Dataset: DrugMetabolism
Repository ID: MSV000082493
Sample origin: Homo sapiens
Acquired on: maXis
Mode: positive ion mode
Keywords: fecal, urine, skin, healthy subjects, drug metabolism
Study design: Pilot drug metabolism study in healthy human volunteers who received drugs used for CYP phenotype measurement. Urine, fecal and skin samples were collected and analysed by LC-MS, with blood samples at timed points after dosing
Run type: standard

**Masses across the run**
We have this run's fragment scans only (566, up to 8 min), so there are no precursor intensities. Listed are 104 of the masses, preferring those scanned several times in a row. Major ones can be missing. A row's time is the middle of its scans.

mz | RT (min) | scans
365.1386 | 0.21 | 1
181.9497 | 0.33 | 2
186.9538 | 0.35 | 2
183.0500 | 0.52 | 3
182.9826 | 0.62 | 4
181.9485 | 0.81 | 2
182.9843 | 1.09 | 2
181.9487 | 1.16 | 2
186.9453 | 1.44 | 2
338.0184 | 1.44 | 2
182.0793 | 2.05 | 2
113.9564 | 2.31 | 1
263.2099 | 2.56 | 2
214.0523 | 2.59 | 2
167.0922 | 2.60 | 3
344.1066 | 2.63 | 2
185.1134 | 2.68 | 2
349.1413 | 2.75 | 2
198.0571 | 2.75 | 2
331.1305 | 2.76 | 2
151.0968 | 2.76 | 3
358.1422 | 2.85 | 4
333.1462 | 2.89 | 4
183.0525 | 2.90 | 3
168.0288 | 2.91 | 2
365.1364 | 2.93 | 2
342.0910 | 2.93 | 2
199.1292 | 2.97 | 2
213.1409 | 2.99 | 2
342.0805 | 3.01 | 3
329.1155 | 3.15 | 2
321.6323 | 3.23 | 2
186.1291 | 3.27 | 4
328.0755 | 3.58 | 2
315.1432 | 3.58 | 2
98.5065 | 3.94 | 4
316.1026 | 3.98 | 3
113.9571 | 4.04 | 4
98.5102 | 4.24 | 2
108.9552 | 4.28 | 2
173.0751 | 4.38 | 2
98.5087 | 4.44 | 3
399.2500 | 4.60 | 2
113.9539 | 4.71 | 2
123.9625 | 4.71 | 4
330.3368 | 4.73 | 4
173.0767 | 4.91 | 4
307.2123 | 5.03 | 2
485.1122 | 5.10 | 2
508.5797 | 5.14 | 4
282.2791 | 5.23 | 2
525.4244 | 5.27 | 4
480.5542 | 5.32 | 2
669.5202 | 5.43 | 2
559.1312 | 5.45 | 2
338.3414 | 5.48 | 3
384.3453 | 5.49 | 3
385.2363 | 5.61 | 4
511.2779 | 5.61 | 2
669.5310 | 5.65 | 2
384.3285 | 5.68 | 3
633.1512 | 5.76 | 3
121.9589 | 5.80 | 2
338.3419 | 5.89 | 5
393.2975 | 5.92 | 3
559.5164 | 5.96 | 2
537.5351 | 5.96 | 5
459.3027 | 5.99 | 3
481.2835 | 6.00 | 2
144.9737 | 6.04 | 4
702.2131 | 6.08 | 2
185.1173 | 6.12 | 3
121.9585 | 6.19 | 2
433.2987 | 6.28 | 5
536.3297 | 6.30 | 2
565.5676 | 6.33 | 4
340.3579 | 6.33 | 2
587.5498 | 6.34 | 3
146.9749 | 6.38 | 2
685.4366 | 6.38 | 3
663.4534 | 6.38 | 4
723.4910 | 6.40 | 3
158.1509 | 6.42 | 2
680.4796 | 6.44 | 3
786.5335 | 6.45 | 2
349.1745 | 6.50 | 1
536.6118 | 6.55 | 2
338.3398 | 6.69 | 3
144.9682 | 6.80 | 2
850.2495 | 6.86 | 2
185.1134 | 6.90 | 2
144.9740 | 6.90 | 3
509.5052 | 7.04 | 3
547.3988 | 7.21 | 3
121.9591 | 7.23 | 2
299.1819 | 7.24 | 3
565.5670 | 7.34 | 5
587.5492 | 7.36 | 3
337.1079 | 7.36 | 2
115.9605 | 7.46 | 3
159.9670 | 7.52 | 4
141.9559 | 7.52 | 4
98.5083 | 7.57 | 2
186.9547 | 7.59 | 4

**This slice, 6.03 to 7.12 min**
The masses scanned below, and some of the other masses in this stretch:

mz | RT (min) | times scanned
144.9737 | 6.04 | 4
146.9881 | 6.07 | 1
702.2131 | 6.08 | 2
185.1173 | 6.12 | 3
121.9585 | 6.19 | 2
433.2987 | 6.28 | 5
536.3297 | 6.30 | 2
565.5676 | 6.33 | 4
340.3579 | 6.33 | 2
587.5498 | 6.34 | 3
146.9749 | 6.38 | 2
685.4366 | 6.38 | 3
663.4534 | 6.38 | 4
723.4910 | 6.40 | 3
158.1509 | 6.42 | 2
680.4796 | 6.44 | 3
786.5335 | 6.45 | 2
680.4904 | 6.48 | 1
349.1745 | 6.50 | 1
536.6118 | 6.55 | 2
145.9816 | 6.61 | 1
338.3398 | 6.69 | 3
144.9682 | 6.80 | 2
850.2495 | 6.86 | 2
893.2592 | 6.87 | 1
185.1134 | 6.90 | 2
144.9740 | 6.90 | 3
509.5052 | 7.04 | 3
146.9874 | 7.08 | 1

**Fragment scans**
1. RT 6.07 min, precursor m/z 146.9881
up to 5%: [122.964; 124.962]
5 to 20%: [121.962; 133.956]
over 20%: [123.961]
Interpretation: Likely inorganic or metal-containing ion. (p = 0.80)

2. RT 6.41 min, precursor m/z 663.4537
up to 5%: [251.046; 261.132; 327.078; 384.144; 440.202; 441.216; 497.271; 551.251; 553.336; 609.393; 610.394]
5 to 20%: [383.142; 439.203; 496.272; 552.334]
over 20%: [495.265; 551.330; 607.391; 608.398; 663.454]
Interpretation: Tris(2,4-di-tert-butylphenyl)phosphate, C42H63O4P, [M+H]+, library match (level 2). SMILES CC(C)(C)c1ccc(OP(=O)(Oc2ccc(C(C)(C)C)cc2C(C)(C)C)Oc2ccc(C(C)(C)C)cc2C(C)(C)C)c(C(C)(C)C)c1.
Assigned peaks: 383.142 C22H24O4P+; 439.203 C26H32O4P+; 495.265 C30H40O4P+ (loss of C12H24); 551.330 C34H48O4P+ (loss of C8H16); 607.391 C38H56O4P+ (loss of C4H8); 663.454 C42H64O4P+ (precursor)

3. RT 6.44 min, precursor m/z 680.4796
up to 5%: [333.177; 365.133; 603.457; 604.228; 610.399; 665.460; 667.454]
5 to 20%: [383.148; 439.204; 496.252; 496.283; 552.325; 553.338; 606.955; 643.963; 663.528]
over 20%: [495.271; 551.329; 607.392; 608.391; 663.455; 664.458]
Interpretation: Elutes with scan 2, and together they fit one molecule, C42H63O4P, as [M+H]+ there and [M+NH4]+ here. [M+NH4]+ of C42H63O4P; best candidate, uncertain: Tris(2,4-di-tert-butylphenyl)phosphate, CC(C)(C)c1ccc(OP(=O)(Oc2ccc(C(C)(C)C)cc2C(C)(C)C)Oc2ccc(C(C)(C)C)cc2C(C)(C)C)c(C(C)(C)C)c1. (p = 0.60).
Assigned peaks: 439.204 C26H32O4P+; 551.329 C34H48O4P+ (loss of C8H19N); 552.325 C33H47NO4P+ (loss of C9H20); 553.338 C34H50O4P+ (loss of C8H17N); 603.457 C37H64O4P+ (loss of C5H3N); 607.392 C38H56O4P+ (loss of C4H11N); 663.455 C42H64O4P+ (loss of NH3)
Ranked candidates for C42H63O4P [M+NH4]+: Tris(2,4-di-tert-butylphenyl)phosphate, CC(C)(C)c1ccc(OP(=O)(Oc2ccc(C(C)(C)C)cc2C(C)(C)C)Oc2ccc(C(C)(C)C)cc2C(C)(C)C)c(C(C)(C)C)c1 60%; none of these 40%

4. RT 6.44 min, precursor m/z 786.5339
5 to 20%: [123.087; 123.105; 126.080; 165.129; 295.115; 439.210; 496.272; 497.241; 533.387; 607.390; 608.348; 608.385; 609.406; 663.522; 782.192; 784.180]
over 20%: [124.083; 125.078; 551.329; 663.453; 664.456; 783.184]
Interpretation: Ion formula probably C42H77NO10P+. A better scan would help confirm this. Some main peaks are unassigned, so the spectrum may be mixed.

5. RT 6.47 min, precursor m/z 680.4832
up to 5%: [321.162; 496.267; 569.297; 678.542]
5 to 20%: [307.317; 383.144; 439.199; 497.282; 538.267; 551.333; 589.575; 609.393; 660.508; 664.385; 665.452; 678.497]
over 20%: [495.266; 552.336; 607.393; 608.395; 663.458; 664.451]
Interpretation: Appears at about the same time as scan 2, and the two masses fit one molecule, C42H63O4P, as [M+H]+ there and [M+NH4]+ here. That would make the ion C42H67NO4P+.
Assigned peaks: 439.199 C26H32O4P+; 495.266 C30H40O4P+ (loss of C12H27N); 497.282 C30H42O4P+ (loss of C12H25N); 607.393 C38H56O4P+ (loss of C4H11N); 663.458 C42H64O4P+ (loss of NH3); 664.451 C41H63NO4P+ (loss of CH4)

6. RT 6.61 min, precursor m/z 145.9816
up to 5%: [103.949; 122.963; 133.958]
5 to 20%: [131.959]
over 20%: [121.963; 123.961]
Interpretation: Likely inorganic or metal-containing ion. (p = 0.80)

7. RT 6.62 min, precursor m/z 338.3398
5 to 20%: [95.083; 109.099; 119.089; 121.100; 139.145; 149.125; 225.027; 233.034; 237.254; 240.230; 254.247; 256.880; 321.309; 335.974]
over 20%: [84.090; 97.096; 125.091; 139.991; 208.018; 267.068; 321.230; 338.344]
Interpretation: Ion formula probably C22H44NO+. A better scan would help confirm this.

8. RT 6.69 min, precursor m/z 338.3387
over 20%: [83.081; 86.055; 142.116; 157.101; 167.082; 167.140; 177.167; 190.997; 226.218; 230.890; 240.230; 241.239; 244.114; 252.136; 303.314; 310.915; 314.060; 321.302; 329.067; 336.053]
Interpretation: Ion formula probably C22H44NO+. A better scan would help confirm this.

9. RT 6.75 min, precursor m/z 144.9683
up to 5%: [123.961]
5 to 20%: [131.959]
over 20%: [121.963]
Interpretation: Likely inorganic or metal-containing ion. (p = 0.80)

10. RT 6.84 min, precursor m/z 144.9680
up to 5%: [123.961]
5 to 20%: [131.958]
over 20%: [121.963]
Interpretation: Likely inorganic or metal-containing ion. (p = 0.80)

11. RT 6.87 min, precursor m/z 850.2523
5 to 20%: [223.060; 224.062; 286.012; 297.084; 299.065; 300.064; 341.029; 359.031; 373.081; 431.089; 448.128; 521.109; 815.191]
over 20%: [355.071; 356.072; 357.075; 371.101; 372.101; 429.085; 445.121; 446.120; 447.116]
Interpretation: Likely siloxane background ion. A better scan would help confirm this. (p = 0.92)

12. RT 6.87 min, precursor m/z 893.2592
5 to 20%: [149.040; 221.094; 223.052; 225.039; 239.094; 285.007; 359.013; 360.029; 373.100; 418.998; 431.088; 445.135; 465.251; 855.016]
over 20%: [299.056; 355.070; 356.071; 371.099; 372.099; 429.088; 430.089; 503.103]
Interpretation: Likely siloxane background ion. A better scan would help confirm this. (p = 0.93)

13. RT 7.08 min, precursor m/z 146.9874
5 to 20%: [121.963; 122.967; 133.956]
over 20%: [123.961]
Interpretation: Likely inorganic or metal-containing ion. (p = 0.80)

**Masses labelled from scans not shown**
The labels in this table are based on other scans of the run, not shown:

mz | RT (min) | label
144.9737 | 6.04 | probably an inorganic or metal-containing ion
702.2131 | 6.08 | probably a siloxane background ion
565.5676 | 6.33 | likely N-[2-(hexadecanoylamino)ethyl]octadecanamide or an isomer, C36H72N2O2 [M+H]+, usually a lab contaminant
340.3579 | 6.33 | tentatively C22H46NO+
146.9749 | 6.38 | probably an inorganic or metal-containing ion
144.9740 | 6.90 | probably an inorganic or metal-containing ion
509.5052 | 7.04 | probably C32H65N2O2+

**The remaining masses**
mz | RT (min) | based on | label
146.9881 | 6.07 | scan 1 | probably an inorganic or metal-containing ion
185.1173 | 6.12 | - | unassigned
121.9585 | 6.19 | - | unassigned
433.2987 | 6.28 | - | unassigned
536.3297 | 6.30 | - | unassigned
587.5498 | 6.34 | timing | probably [M+Na]+ of the molecule that gives 565.5676 (likely N-[2-(hexadecanoylamino)ethyl]octadecanamide or an isomer), usually a lab contaminant
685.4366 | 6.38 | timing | probably [M+Na]+ of the molecule that gives 663.4534 (putatively Tris(2,4-di-tert-butylphenyl)phosphate), usually a lab contaminant
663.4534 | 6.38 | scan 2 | putatively Tris(2,4-di-tert-butylphenyl)phosphate, C42H63O4P [M+H]+, usually a lab contaminant
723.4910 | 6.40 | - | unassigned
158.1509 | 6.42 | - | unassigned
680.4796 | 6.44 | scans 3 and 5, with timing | probably [M+NH4]+ of the molecule that gives 663.4534 (putatively Tris(2,4-di-tert-butylphenyl)phosphate), usually a lab contaminant
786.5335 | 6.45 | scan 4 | tentatively C42H77NO10P+ (the spectrum may be mixed)
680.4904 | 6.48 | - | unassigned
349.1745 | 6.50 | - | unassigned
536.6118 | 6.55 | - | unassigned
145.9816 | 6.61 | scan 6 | probably an inorganic or metal-containing ion
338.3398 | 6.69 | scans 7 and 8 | tentatively C22H44NO+
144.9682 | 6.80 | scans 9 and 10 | probably an inorganic or metal-containing ion
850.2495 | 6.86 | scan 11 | probably a siloxane background ion
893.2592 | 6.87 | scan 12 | probably a siloxane background ion
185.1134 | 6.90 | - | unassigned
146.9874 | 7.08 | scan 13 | probably an inorganic or metal-containing ion

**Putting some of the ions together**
- At 6.33 min, 2 masses probably come from one molecule, likely N-[2-(hexadecanoylamino)ethyl]octadecanamide or an isomer (C36H72N2O2), usually a lab contaminant: 565.5676 [M+H]+ and 587.5498 [M+Na]+.
- At 6.38 min, 3 masses probably come from one molecule, putatively Tris(2,4-di-tert-butylphenyl)phosphate (C42H63O4P), usually a lab contaminant: 663.4534 [M+H]+, 685.4366 [M+Na]+ and 680.4796 [M+NH4]+.